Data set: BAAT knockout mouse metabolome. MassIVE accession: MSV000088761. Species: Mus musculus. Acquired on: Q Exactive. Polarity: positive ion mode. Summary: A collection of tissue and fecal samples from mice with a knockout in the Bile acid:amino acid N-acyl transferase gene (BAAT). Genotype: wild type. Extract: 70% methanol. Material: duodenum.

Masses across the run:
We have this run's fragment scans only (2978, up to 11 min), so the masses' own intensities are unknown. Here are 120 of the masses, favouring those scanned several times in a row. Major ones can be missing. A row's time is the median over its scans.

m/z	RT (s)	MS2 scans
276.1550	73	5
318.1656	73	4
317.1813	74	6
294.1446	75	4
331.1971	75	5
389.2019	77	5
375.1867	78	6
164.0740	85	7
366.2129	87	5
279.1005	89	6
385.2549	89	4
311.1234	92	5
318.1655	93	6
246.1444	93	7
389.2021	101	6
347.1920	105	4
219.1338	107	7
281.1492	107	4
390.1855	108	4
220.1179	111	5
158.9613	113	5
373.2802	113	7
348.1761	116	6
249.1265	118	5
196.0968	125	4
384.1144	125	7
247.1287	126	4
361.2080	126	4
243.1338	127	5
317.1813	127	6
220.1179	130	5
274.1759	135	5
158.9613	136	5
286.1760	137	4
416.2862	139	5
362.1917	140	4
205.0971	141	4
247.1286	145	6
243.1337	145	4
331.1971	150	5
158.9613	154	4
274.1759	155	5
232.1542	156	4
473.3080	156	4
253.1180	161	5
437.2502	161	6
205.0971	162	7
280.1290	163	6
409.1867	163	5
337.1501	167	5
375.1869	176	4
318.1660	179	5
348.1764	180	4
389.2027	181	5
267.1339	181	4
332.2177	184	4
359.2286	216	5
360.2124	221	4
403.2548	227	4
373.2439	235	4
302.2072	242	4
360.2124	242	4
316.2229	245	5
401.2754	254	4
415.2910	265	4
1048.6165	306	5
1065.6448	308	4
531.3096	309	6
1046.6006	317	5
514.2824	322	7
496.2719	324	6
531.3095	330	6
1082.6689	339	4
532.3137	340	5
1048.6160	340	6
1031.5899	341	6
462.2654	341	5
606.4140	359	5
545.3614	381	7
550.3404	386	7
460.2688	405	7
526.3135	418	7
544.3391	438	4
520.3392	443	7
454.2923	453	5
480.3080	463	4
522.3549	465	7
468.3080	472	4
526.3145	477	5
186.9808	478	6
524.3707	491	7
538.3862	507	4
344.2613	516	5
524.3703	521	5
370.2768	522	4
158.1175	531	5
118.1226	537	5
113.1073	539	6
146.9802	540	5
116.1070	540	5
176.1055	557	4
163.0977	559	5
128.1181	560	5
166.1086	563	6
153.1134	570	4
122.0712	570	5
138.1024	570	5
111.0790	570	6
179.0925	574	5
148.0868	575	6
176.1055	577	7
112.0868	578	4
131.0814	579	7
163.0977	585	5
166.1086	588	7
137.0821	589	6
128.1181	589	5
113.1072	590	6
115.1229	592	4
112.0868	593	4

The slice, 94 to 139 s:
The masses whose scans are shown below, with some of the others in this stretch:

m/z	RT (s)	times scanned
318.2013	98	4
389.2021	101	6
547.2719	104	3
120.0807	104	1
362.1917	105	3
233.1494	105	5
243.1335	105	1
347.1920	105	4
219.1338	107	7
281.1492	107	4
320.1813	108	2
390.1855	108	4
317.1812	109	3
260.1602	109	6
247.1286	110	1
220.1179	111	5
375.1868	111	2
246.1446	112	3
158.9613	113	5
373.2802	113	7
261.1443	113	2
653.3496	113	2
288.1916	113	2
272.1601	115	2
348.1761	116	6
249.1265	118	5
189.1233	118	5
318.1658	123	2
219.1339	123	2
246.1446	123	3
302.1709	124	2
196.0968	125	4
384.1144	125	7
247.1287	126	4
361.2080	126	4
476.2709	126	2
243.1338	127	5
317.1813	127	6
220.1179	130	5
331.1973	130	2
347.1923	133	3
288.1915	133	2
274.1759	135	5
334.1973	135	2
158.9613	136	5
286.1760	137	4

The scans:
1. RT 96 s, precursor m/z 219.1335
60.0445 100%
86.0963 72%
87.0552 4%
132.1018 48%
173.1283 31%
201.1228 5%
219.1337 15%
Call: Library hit: Serylleucine; C9H18N2O4; [M+H]+; CC(C)CC(NC(=O)C(N)CO)C(=O)O. Regioisomers cannot be ruled out by MS2.
Annotated peaks: 60.0445: C2H6NO+ loss of C7H13NO3 | 86.0963: C5H12N+ loss of C4H7NO4 | 87.0552: C3H7N2O+ loss of C6H12O3 | 132.1018: C6H14NO2+ loss of C3H5NO2 | 173.1283: C8H17N2O2+ loss of CH2O2 | 201.1228: C9H17N2O3+ loss of H2O | 219.1337: C9H19N2O4+ (precursor)

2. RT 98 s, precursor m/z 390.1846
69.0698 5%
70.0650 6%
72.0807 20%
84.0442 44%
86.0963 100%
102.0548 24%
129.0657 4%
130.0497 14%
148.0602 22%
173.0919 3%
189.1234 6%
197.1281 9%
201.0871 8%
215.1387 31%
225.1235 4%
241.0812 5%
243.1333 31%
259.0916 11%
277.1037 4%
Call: [M+H]+ of C16H27N3O8; a weak lead is Leu-Glu-Glu, CC(C)CC(N)C(=O)NC(CCC(=O)O)C(=O)NC(CCC(=O)O)C(=O)O or something close to it. Estimated probability 0.52. Likely class: Polypeptides.
Structure candidates for C16H27N3O8 [M+H]+, most likely first: Leu-Glu-Glu, CC(C)CC(N)C(=O)NC(CCC(=O)O)C(=O)NC(CCC(=O)O)C(=O)O (0.40) | Ile-Glu-Glu, CCC(C)C(N)C(=O)NC(CCC(=O)O)C(=O)NC(CCC(=O)O)C(=O)O (0.06) | none of these (0.54)
Annotated peaks: 69.0698: C5H9+ | 70.0650: C4H8N+ | 72.0807: C4H10N+ | 84.0442: C4H6NO+ | 86.0963: C5H12N+ | 102.0548: C4H8NO2+ | 129.0657: C5H9N2O2+ | 130.0497: C5H8NO3+ | 148.0602: C5H10NO4+ | 189.1234: C8H17N2O3+ | 197.1281: C10H17N2O2+ loss of C6H11NO6 | 201.0871: C8H13N2O4+ loss of C8H15NO4 | 215.1387: C10H19N2O3+ loss of C6H9NO5 | 225.1235: C11H17N2O3+ loss of C5H11NO5 | 241.0812: C10H13N2O5+ loss of C6H15NO3 | 243.1333: C11H19N2O4+ loss of C5H9NO4 | 259.0916: C10H15N2O6+ loss of C6H13NO2 | 277.1037: C10H17N2O7+ loss of C6H11NO

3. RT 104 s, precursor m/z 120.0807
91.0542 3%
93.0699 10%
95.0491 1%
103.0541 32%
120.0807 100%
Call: Composition C8H10N+; not identified further. Estimated probability 1.00.
Annotated peaks: 91.0542: C7H7+ loss of CH3N | 93.0699: C7H9+ loss of HCN | 103.0541: C8H7+ loss of NH3 | 120.0807: C8H10N+ (precursor)

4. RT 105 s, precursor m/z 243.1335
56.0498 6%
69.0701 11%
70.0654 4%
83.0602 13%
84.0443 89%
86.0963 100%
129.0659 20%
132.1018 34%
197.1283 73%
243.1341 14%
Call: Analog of Pyroglutamylvaline (CC(C)C(NC(=O)C1CCC(=O)N1)C(=O)O); mass difference +14.0157, +CH2. (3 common, 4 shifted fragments) That gives C11H18N2O4 ([M+H]+). Likely change: one more CH2 (methylated form or homolog). The scaffold is a hypothesis.
Annotated peaks: 56.0498: C3H6N+ loss of C8H13NO4 | 69.0701: C5H9+ loss of C6H10N2O4 | 70.0654: C4H8N+ loss of C7H11NO4 | 84.0443: C4H6NO+ loss of C7H13NO3 | 86.0963: C5H12N+ loss of C6H7NO4 | 129.0659: C5H9N2O2+ loss of C6H10O2 | 132.1018: C6H14NO2+ loss of C5H5NO2 | 197.1283: C10H17N2O2+ loss of CH2O2 | 243.1341: C11H19N2O4+ (precursor)

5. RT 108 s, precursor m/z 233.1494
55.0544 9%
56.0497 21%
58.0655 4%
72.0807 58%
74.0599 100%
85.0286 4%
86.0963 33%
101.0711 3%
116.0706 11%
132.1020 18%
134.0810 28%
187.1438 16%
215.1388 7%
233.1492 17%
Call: Ion C10H21N2O4+, likely [M+H]+ of C10H20N2O4; structure open. Estimated probability 0.99. Likely class: Carboxylic acids and derivatives.
Annotated peaks: 55.0544: C4H7+ loss of C6H14N2O4 | 56.0497: C3H6N+ loss of C7H15NO4 | 72.0807: C4H10N+ loss of C6H11NO4 | 74.0599: C3H8NO+ loss of C7H13NO3 | 86.0963: C5H12N+ loss of C5H9NO4 | 116.0706: C5H10NO2+ loss of C5H11NO2 | 132.1020: C6H14NO2+ loss of C4H7NO2 | 134.0810: C5H12NO3+ loss of C5H9NO | 187.1438: C9H19N2O2+ loss of CH2O2 | 215.1388: C10H19N2O3+ loss of H2O | 233.1492: C10H21N2O4+ (precursor)

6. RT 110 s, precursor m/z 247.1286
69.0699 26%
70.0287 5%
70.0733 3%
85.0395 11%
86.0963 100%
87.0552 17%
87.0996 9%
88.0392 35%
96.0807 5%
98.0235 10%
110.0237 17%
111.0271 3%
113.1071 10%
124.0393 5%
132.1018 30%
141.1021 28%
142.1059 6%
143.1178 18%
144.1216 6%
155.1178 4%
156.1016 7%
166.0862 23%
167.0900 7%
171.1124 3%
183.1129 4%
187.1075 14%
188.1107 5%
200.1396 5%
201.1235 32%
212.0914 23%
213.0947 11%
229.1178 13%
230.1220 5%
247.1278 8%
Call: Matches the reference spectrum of aspartylleucine. Formula C10H18N2O5, ion [M+H]+, structure N(C(=O)C(N)CC(=O)O)C(CC(C)C)C(=O)O. A positional isomer or stereoisomer could give the same spectrum.
Annotated peaks: 69.0699: C5H9+ loss of C5H10N2O5 | 70.0287: C3H4NO+ loss of C7H15NO4 | 85.0395: C3H5N2O+ loss of C7H14O4 | 86.0963: C5H12N+ loss of C5H7NO5 | 87.0552: C3H7N2O+ loss of C7H12O4 | 88.0392: C3H6NO2+ loss of C7H13NO3 | 98.0235: C4H4NO2+ loss of C6H15NO3 | 110.0237: C5H4NO2+ | 113.1071: C6H13N2+ loss of C4H6O5 | 124.0393: C6H6NO2+ | 132.1018: C6H14NO2+ loss of C4H5NO3 | 141.1021: C7H13N2O+ loss of C3H6O4 | 143.1178: C7H15N2O+ loss of C3H4O4 | 155.1178: C8H15N2O+ loss of C2H4O4 | 156.1016: C8H14NO2+ loss of C2H5NO3 | 166.0862: C9H12NO2+ | 183.1129: C9H15N2O2+ loss of CH2O2 + H2O | 187.1075: C8H15N2O3+ loss of C2H4O2 | 201.1235: C9H17N2O3+ loss of CH2O2 | 212.0914: C10H14NO4+ loss of H2O + NH3 | 229.1178: C10H17N2O4+ loss of H2O | 247.1278: C10H19N2O5+ (precursor)

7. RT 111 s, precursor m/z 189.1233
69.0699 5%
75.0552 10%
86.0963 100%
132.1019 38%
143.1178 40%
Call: Composition C8H17N2O3+; not identified further. Estimated probability 1.00. Likely class: Carboxylic acids and derivatives.
Annotated peaks: 69.0699: C5H9+ loss of C3H8N2O3 | 75.0552: C2H7N2O+ loss of C6H10O2 | 86.0963: C5H12N+ loss of C3H5NO3 | 132.1019: C6H14NO2+ loss of C2H3NO | 143.1178: C7H15N2O+ loss of CH2O2

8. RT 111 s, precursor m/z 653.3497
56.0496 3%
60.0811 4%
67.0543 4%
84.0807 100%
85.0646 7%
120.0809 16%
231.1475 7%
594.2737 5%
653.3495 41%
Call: Best ion formula, uncertain: C30H49N6O10+. Estimated probability 0.62. Likely class: Carboxylic acids and derivatives.
Annotated peaks: 60.0811: C3H10N+ | 84.0807: C5H10N+ | 85.0646: C5H9O+ | 120.0809: C8H10N+ | 653.3495: C30H49N6O10+ (precursor)

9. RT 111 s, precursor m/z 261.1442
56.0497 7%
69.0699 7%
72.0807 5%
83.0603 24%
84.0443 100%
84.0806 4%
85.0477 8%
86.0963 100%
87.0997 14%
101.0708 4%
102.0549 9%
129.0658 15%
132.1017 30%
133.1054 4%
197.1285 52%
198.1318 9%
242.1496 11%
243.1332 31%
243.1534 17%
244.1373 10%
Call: Ion C11H21N2O5+, likely [M+H]+ of C11H20N2O5; structure open. Estimated probability 1.00.
Structure candidates for C11H20N2O5 [M+H]+, most likely first: glutamylisoleucine, CCC(C)C(NC(=O)C(N)CCC(=O)O)C(=O)O (0.43) | Glu-Leu, CC(C)CC(NC(=O)C(N)CCC(=O)O)C(=O)O (0.03) | gamma-Glu-Ile, CCC(C)C(NC(=O)CCC(N)C(=O)O)C(=O)O (0.03) | none of these (0.51)
Annotated peaks: 56.0497: C3H6N+ | 69.0699: C5H9+ loss of C6H12N2O5 | 72.0807: C4H10N+ loss of C7H11NO5 | 83.0603: C4H7N2+ loss of C7H14O5 | 84.0443: C4H6NO+ loss of C7H15NO4 | 86.0963: C5H12N+ loss of C6H9NO5 | 102.0549: C4H8NO2+ loss of C7H13NO3 | 129.0658: C5H9N2O2+ loss of C6H12O3 | 132.1017: C6H14NO2+ loss of C5H7NO3 | 197.1285: C10H17N2O2+ loss of CH2O2 + H2O | 243.1332: C11H19N2O4+ loss of H2O

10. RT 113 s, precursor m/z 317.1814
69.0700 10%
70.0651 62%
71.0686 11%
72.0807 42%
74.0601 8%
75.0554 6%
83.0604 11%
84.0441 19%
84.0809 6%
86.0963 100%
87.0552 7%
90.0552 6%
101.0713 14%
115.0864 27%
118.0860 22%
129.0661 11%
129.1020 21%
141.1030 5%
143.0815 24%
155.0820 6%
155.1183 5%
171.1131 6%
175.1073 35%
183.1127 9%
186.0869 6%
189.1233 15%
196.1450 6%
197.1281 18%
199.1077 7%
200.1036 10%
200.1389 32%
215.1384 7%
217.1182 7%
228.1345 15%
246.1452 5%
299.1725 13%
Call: Best ion formula, uncertain: C13H25N4O5+. Estimated probability 0.80.
Structure candidates for C13H24N4O5 [M+H]+, most likely first: Gln-Ile-Gly, CCC(C)C(NC(=O)C(N)CCC(N)=O)C(=O)NCC(=O)O (0.08) | Gln-Leu-Gly, CC(C)CC(NC(=O)C(N)CCC(N)=O)C(=O)NCC(=O)O (0.05) | Gln-Gly-Ile, CCC(C)C(NC(=O)CNC(=O)C(N)CCC(N)=O)C(=O)O (0.04) | none of these (0.83)
Annotated peaks: 69.0700: C5H9+ | 70.0651: C4H8N+ | 72.0807: C4H10N+ | 74.0601: C3H8NO+ | 75.0554: C2H7N2O+ | 83.0604: C4H7N2+ | 84.0441: C4H6NO+ | 84.0809: C5H10N+ | 86.0963: C5H12N+ | 87.0552: C3H7N2O+ | 90.0552: C3H8NO2+ | 101.0713: C4H9N2O+ | 115.0864: C5H11N2O+ | 118.0860: C5H12NO2+ loss of C8H13N3O3 | 129.0661: C5H9N2O2+ loss of C8H16N2O3 | 129.1020: C6H13N2O+ loss of C7H12N2O4 | 141.1030: C7H13N2O+ loss of C6H12N2O4 | 143.0815: C6H11N2O2+ loss of C7H14N2O3 | 155.0820: C7H11N2O2+ loss of C6H14N2O3 | 155.1183: C8H15N2O+ loss of C5H10N2O4 | 171.1131: C8H15N2O2+ loss of C5H10N2O3 | 175.1073: C7H15N2O3+ loss of C6H10N2O2 | 183.1127: C9H15N2O2+ loss of C4H10N2O3 | 186.0869: C7H12N3O3+ loss of C6H13NO2 | 189.1233: C8H17N2O3+ loss of C5H8N2O2 | 196.1450: C10H18N3O+ loss of C3H7NO4 | 197.1281: C10H17N2O2+ loss of C3H8N2O3 | 199.1077: C9H15N2O3+ loss of C4H10N2O2 | 200.1036: C8H14N3O3+ loss of C5H11NO2 | 200.1389: C9H18N3O2+ loss of C4H7NO3 | 215.1384: C10H19N2O3+ loss of C3H6N2O2 | 217.1182: C9H17N2O4+ loss of C4H8N2O | 228.1345: C10H18N3O3+ loss of C3H7NO2 | 246.1452: C10H20N3O4+ loss of C3H5NO

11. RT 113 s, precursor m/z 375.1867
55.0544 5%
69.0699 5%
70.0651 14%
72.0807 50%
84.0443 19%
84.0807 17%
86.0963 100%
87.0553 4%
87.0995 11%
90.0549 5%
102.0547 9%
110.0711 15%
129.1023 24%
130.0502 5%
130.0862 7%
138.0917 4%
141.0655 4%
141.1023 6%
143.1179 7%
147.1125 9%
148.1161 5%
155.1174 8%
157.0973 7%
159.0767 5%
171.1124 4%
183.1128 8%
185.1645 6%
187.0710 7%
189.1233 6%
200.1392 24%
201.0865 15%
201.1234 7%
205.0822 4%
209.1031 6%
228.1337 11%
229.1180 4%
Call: [M+H]+ of C15H26N4O7; a weak lead is Leu-Asn-Glu, CC(C)CC(N)C(=O)NC(CC(N)=O)C(=O)NC(CCC(=O)O)C(=O)O or something close to it. Estimated probability 0.51. Likely class: Polypeptides.
Annotated peaks: 55.0544: C4H7+ | 69.0699: C5H9+ | 70.0651: C4H8N+ | 72.0807: C4H10N+ | 84.0443: C4H6NO+ | 84.0807: C5H10N+ | 86.0963: C5H12N+ | 87.0553: C3H7N2O+ | 90.0549: C3H8NO2+ | 102.0547: C4H8NO2+ | 110.0711: C5H8N3+ | 129.1023: C6H13N2O+ | 130.0502: C5H8NO3+ | 130.0862: C6H12NO2+ | 138.0917: C8H12NO+ | 141.0655: C6H9N2O2+ | 141.1023: C7H13N2O+ | 143.1179: C7H15N2O+ | 147.1125: C6H15N2O2+ | 155.1174: C8H15N2O+ | 157.0973: C7H13N2O2+ | 159.0767: C6H11N2O3+ | 171.1124: C8H15N2O2+ | 183.1128: C9H15N2O2+ loss of C6H12N2O5 | 185.1645: C10H21N2O+ loss of C5H6N2O6 | 187.0710: C7H11N2O4+ loss of C8H16N2O3 | 189.1233: C8H17N2O3+ loss of C7H10N2O4 | 200.1392: C9H18N3O2+ loss of C6H9NO5 | 201.0865: C8H13N2O4+ loss of C7H14N2O3 | 201.1234: C9H17N2O3+ loss of C6H10N2O4 | 209.1031: C9H13N4O2+ loss of C6H14O5 | 228.1337: C10H18N3O3+ loss of C5H9NO4 | 229.1180: C10H17N2O4+ loss of C5H10N2O3

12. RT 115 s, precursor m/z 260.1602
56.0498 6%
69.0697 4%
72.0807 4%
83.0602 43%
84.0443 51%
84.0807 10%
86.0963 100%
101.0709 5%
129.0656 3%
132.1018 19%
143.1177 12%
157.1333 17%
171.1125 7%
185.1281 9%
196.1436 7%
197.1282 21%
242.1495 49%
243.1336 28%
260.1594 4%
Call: Ion C11H22N3O4+, likely [M+H]+ of C11H21N3O4; structure open. Estimated probability 0.98. Likely class: Carboxylic acids and derivatives.
Structure candidates for C11H21N3O4 [M+H]+, most likely first: Gln-Ile, CCC(C)C(NC(=O)C(N)CCC(N)=O)C(=O)O (0.13) | Gln-Leu, CC(C)CC(NC(=O)C(N)CCC(N)=O)C(=O)O (0.04) | none of these (0.83)
Annotated peaks: 56.0498: C3H6N+ | 72.0807: C4H10N+ loss of C7H12N2O4 | 83.0602: C4H7N2+ loss of C7H15NO4 | 84.0443: C4H6NO+ loss of C7H16N2O3 | 84.0807: C5H10N+ loss of C6H12N2O4 | 86.0963: C5H12N+ loss of C6H10N2O4 | 101.0709: C4H9N2O+ loss of C7H13NO3 | 132.1018: C6H14NO2+ loss of C5H8N2O2 | 143.1177: C7H15N2O+ loss of C4H7NO3 | 157.1333: C8H17N2O+ loss of C3H5NO3 | 171.1125: C8H15N2O2+ loss of C3H7NO2 | 185.1281: C9H17N2O2+ loss of C2H5NO2 | 196.1436: C10H18N3O+ loss of CH2O2 + H2O | 197.1282: C10H17N2O2+ loss of CH5NO2 | 242.1495: C11H20N3O3+ loss of H2O | 243.1336: C11H19N2O4+ loss of NH3 | 260.1594: C11H22N3O4+ (precursor)

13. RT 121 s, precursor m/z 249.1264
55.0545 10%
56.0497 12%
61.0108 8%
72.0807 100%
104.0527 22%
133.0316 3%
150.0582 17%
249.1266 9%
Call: [M+H]+ of C10H20N2O3S; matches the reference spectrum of CSCCC(NC(=O)C(N)C(C)C)C(=O)O. No standard was run, so an isomer is possible. (Carboxylic acids and derivatives).
Annotated peaks: 55.0545: C4H7+ loss of C6H14N2O3S | 56.0497: C3H6N+ loss of C7H15NO3S | 72.0807: C4H10N+ valine immonium | 104.0527: C4H10NS+ loss of C6H11NO3 | 133.0316: C5H9O2S+ (*C(CCSC)C(=O)O) | 150.0582: C5H12NO2S+ (*NC(CCSC)C(=O)O) | 249.1266: C10H21N2O3S+ (precursor)

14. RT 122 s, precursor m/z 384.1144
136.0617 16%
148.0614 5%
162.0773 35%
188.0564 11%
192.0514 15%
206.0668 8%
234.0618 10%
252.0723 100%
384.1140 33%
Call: Putatively S-N6-succinyladenosine (C14H17N5O8, [M+H]+): O=C(O)CC(Nc1ncnc2c1ncn2C1OC(CO)C(O)C1O)C(=O)O No standard was run, so an isomer is possible. Compound class: Nucleosides, nucleotides, and analogues > Purine nucleosides.
Annotated peaks: 136.0617: C5H6N5+ protonated adenine | 148.0614: C6H6N5+ | 162.0773: C7H8N5+ | 188.0564: C8H6N5O+ loss of C6H12O7 | 192.0514: C7H6N5O2+ loss of C7H12O6 | 206.0668: C8H8N5O2+ loss of C6H10O6 | 234.0618: C9H8N5O3+ loss of C5H10O5 | 252.0723: C9H10N5O4+ (*n1cnc2c(NC(CC(=O)O)C(=O)O)ncnc21) | 384.1140: C14H18N5O8+ (precursor)

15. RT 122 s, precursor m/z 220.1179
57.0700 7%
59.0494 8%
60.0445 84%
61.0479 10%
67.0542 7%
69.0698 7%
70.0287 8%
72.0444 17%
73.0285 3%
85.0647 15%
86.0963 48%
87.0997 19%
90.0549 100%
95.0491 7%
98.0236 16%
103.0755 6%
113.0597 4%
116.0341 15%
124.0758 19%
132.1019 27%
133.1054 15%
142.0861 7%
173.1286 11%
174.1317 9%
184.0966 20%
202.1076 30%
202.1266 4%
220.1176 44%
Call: [M+H]+ of C9H17NO5. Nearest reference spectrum pantothenic acid, CC(C)(CO)C(O)C(=O)NCCC(=O)O; the fit is partial, so an isomer is as likely. (Organic oxygen compounds > Organooxygen compounds).
Annotated peaks: 57.0700: C4H9+ loss of C5H9NO5 | 59.0494: C3H7O+ loss of C6H11NO4 | 67.0542: C5H7+ loss of C4H11NO5 | 69.0698: C5H9+ loss of C4H9NO5 | 70.0287: C3H4NO+ loss of C6H14O4 | 72.0444: C3H6NO+ loss of C6H12O4 | 73.0285: C3H5O2+ loss of C6H13NO3 | 85.0647: C5H9O+ loss of C4H9NO4 | 86.0963: C5H12N+ loss of C4H6O5 | 90.0549: C3H8NO2+ loss of C6H10O3 | 95.0491: C6H7O+ | 98.0236: C4H4NO2+ | 103.0755: C5H11O2+ loss of C4H7NO3 | 113.0597: C6H9O2+ loss of C3H9NO3 | 116.0341: C4H6NO3+ loss of C5H12O2 | 124.0758: C7H10NO+ | 142.0861: C7H12NO2+ loss of C2H6O3 | 184.0966: C9H14NO3+ loss of 2 H2O | 202.1076: C9H16NO4+ loss of H2O | 220.1176: C9H18NO5+ (precursor)

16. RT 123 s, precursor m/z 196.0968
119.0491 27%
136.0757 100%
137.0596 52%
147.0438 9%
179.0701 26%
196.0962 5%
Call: Level 2: Tyrosine methyl ester | C10H13NO3 | [M+H]+ | COC(=O)C(N)Cc1ccc(O)cc1. Belongs to Organic acids and derivatives / Carboxylic acids and derivatives.
Annotated peaks: 119.0491: C8H7O+ loss of C2H7NO2 | 136.0757: C8H10NO+ tyrosine immonium | 137.0596: C8H9O2+ loss of C2H5NO | 147.0438: C9H7O2+ | 179.0701: C10H11O3+ loss of NH3 | 196.0962: C10H14NO3+ (precursor)

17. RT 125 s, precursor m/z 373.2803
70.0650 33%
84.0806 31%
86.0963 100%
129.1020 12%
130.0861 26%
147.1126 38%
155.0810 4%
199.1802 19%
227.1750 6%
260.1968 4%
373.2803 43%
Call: isoleucylisoleucyllysine, C18H36N4O4, [M+H]+, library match (level 2). SMILES CCC(C)C(NC(=O)C(N)C(C)CC)C(=O)NC(CCCCN)C(=O)O Isomers are not excluded. (Organic Polymers / Polypeptides).
Annotated peaks: 70.0650: C4H8N+ | 84.0806: C5H10N+ | 86.0963: C5H12N+ | 129.1020: C6H13N2O+ | 130.0861: C6H12NO2+ | 147.1126: C6H15N2O2+ | 199.1802: C11H23N2O+ loss of C7H14N2O3 | 227.1750: C12H23N2O2+ loss of C6H14N2O2 | 260.1968: C12H26N3O3+ loss of C6H11NO | 373.2803: C18H37N4O4+ (precursor)

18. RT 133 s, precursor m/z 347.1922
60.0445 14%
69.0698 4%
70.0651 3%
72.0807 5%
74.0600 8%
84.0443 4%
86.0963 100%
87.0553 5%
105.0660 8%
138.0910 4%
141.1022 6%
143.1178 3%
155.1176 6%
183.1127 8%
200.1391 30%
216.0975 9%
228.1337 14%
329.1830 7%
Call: [M+H]+ of C14H26N4O6; a weak lead is Ile-Asn-Thr, CCC(C)C(N)C(=O)NC(CC(N)=O)C(=O)NC(C(=O)O)C(C)O or something close to it. Estimated probability 0.51. Likely class: Polypeptides.
Structure candidates for C14H26N4O6 [M+H]+, most likely first: Ile-Asn-Thr, CCC(C)C(N)C(=O)NC(CC(N)=O)C(=O)NC(C(=O)O)C(C)O (0.42) | Leu-Asn-Thr, CC(C)CC(N)C(=O)NC(CC(N)=O)C(=O)NC(C(=O)O)C(C)O (0.07) | none of these (0.51)
Annotated peaks: 60.0445: C2H6NO+ | 69.0698: C5H9+ | 72.0807: C4H10N+ | 74.0600: C3H8NO+ | 84.0443: C4H6NO+ | 86.0963: C5H12N+ | 87.0553: C3H7N2O+ | 105.0660: C3H9N2O2+ | 141.1022: C7H13N2O+ | 155.1176: C8H15N2O+ loss of C6H12N2O5 | 183.1127: C9H15N2O2+ loss of C5H12N2O4 | 200.1391: C9H18N3O2+ loss of C5H9NO4 | 216.0975: C8H14N3O4+ loss of C6H13NO2 | 228.1337: C10H18N3O3+ loss of C4H9NO3

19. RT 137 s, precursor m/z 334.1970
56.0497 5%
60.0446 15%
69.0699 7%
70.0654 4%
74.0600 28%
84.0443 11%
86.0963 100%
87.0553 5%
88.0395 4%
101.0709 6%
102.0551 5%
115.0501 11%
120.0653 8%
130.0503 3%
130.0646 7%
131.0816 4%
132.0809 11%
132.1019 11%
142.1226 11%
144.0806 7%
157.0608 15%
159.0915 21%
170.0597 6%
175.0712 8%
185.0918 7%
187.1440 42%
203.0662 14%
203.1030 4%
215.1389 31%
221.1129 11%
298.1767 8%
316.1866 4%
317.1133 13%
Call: Ion C14H28N3O6+, likely [M+H]+ of C14H27N3O6; structure open. Estimated probability 0.99.
Structure candidates for C14H27N3O6 [M+H]+, most likely first: Ile-Thr-Thr, CCC(C)C(N)C(=O)NC(C(=O)NC(C(=O)O)C(C)O)C(C)O (0.18) | none of these (0.82)
Annotated peaks: 56.0497: C3H6N+ | 60.0446: C2H6NO+ | 69.0699: C5H9+ | 74.0600: C3H8NO+ | 84.0443: C4H6NO+ | 86.0963: C5H12N+ | 87.0553: C3H7N2O+ | 88.0395: C3H6NO2+ | 101.0709: C4H9N2O+ | 102.0551: C4H8NO2+ | 115.0501: C4H7N2O2+ | 120.0653: C4H10NO3+ | 130.0646: C9H8N+ | 131.0816: C5H11N2O2+ | 132.0809: C9H10N+ | 132.1019: C6H14NO2+ | 142.1226: C8H16NO+ loss of C6H12N2O5 | 144.0806: C10H10N+ | 157.0608: C6H9N2O3+ loss of C8H19NO3 | 159.0915: C10H11N2+ | 170.0597: C11H8NO+ | 175.0712: C6H11N2O4+ loss of C8H17NO2 | 185.0918: C8H13N2O3+ loss of C6H15NO3 | 187.1440: C9H19N2O2+ loss of C5H9NO4 | 203.0662: C7H11N2O5+ loss of C7H17NO | 203.1030: C8H15N2O4+ loss of C6H13NO2 | 215.1389: C10H19N2O3+ loss of C4H9NO3 | 221.1129: C8H17N2O5+ loss of C6H11NO | 298.1767: C14H24N3O4+ loss of 2 H2O | 316.1866: C14H26N3O5+ loss of H2O

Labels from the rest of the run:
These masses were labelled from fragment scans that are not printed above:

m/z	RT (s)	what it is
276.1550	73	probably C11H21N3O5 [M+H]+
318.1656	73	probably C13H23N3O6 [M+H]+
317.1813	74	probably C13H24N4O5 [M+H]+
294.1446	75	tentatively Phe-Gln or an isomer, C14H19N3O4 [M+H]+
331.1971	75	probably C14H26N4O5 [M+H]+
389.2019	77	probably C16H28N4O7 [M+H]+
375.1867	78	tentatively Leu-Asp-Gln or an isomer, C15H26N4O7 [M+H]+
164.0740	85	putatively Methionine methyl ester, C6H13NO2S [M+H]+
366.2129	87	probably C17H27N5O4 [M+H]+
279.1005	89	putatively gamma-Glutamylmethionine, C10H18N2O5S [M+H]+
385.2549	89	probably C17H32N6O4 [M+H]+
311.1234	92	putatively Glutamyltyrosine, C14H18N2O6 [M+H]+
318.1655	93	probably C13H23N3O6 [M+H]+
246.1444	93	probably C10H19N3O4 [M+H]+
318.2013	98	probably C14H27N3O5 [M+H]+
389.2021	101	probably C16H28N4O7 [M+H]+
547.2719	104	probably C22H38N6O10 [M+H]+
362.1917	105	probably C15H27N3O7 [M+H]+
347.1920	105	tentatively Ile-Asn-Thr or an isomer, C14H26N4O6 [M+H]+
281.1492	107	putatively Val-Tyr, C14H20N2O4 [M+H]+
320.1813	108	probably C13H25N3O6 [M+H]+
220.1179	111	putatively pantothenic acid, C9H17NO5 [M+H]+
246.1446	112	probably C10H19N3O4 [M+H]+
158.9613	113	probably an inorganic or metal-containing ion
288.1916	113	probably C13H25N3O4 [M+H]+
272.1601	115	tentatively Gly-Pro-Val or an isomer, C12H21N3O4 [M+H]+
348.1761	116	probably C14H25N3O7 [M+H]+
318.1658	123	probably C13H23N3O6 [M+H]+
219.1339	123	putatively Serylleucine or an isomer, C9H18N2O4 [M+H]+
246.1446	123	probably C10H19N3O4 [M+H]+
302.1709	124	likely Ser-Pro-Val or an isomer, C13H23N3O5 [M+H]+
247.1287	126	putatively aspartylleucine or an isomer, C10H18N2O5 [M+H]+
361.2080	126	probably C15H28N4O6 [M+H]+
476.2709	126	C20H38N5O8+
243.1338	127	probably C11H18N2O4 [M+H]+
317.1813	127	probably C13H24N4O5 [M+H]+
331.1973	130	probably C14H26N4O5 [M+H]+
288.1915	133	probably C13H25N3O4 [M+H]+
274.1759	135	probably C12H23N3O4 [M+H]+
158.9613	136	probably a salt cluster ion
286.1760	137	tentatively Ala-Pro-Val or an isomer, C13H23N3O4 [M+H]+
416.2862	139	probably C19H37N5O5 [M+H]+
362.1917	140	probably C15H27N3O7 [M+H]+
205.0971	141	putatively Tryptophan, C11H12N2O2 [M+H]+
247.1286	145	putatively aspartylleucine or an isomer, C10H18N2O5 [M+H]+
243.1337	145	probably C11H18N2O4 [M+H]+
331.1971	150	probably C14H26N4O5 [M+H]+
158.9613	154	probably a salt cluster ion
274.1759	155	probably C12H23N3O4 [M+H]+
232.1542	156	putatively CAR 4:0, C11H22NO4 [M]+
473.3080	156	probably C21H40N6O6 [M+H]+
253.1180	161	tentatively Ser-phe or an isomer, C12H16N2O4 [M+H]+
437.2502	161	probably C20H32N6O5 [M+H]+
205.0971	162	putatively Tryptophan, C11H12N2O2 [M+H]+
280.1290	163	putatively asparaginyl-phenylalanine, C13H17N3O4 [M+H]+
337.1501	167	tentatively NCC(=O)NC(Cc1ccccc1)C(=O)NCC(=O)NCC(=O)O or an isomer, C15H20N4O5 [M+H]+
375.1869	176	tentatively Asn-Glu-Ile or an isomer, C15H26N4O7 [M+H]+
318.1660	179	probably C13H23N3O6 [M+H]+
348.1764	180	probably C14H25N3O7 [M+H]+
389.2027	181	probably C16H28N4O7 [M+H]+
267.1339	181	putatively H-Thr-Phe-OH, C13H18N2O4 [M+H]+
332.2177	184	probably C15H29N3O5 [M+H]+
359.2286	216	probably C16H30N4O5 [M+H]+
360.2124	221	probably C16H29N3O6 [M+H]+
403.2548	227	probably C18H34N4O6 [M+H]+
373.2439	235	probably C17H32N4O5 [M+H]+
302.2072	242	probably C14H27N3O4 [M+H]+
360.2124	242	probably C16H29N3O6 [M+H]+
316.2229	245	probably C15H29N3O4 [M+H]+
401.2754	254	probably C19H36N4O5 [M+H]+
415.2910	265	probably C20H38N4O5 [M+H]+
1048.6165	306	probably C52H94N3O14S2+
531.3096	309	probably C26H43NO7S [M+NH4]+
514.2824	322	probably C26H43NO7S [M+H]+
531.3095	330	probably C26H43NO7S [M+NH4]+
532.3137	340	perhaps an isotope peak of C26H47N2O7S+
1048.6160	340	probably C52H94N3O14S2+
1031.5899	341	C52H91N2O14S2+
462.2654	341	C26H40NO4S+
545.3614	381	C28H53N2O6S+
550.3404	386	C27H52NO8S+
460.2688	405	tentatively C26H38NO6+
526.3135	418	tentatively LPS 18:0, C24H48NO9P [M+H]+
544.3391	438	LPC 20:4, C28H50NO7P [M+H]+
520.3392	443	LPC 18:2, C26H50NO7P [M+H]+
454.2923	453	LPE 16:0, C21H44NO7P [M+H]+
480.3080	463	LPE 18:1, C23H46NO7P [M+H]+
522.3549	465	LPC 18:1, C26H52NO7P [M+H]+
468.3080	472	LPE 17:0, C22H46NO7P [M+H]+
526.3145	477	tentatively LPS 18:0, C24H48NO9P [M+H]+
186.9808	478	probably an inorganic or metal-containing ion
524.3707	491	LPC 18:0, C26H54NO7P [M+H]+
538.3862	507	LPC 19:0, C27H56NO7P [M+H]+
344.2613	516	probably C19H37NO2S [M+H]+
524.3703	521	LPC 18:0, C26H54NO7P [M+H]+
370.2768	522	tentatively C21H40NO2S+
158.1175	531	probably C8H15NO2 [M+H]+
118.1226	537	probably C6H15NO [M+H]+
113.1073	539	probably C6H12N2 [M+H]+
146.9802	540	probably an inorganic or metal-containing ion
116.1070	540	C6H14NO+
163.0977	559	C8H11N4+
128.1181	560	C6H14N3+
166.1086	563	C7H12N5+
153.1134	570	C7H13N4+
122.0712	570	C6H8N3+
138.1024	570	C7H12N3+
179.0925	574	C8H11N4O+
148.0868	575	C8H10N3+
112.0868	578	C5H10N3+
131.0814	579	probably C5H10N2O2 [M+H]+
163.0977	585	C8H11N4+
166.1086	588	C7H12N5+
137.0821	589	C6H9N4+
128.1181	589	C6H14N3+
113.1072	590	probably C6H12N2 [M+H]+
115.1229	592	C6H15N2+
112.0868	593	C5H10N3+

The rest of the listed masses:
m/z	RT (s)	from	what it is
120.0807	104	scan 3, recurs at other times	C8H10N+ (perhaps background, or a peak's tail)
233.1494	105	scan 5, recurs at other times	probably C10H20N2O4 [M+H]+ (perhaps background, or a peak's tail)
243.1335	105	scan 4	probably C11H18N2O4 [M+H]+
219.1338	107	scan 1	putatively Serylleucine or an isomer, C9H18N2O4 [M+H]+
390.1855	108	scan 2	tentatively Leu-Glu-Glu or an isomer, C16H27N3O8 [M+H]+
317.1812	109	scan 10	tentatively C13H25N4O5+
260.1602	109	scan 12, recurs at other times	probably C11H21N3O4 [M+H]+ (perhaps background, or a peak's tail)
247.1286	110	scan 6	putatively aspartylleucine or an isomer, C10H18N2O5 [M+H]+
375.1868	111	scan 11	tentatively Leu-Asn-Glu or an isomer, C15H26N4O7 [M+H]+
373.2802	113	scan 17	putatively isoleucylisoleucyllysine or an isomer, C18H36N4O4 [M+H]+
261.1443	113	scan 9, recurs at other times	probably C11H20N2O5 [M+H]+ (perhaps background, or a peak's tail)
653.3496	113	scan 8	tentatively C30H49N6O10+
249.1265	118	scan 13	putatively CSCCC(NC(=O)C(N)C(C)C)C(=O)O, C10H20N2O3S [M+H]+
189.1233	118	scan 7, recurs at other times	C8H17N2O3+ (perhaps background, or a peak's tail)
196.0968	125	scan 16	putatively Tyrosine methyl ester, C10H13NO3 [M+H]+
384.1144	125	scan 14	putatively S-N6-succinyladenosine, C14H17N5O8 [M+H]+
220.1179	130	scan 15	tentatively pantothenic acid or an isomer, C9H17NO5 [M+H]+
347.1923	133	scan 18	tentatively Ile-Asn-Thr or an isomer, C14H26N4O6 [M+H]+
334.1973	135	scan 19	probably C14H27N3O6 [M+H]+
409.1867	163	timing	probably [2M+H]+ of the molecule that gives 205.0971 (putatively Tryptophan)
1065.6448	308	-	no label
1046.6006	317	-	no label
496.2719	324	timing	probably [M+H-H2O]+ of the molecule that gives 514.2824 (C26H43NO7S)
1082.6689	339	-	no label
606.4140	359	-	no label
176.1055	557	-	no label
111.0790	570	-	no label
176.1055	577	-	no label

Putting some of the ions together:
- At 162 s, 2 masses probably come from one molecule, putatively Tryptophan (C11H12N2O2): 205.0971 [M+H]+ and 409.1867 [2M+H]+.
- At 322 s, 2 masses probably come from one molecule, C26H43NO7S: 514.2824 [M+H]+ and 496.2719 [M+H-H2O]+.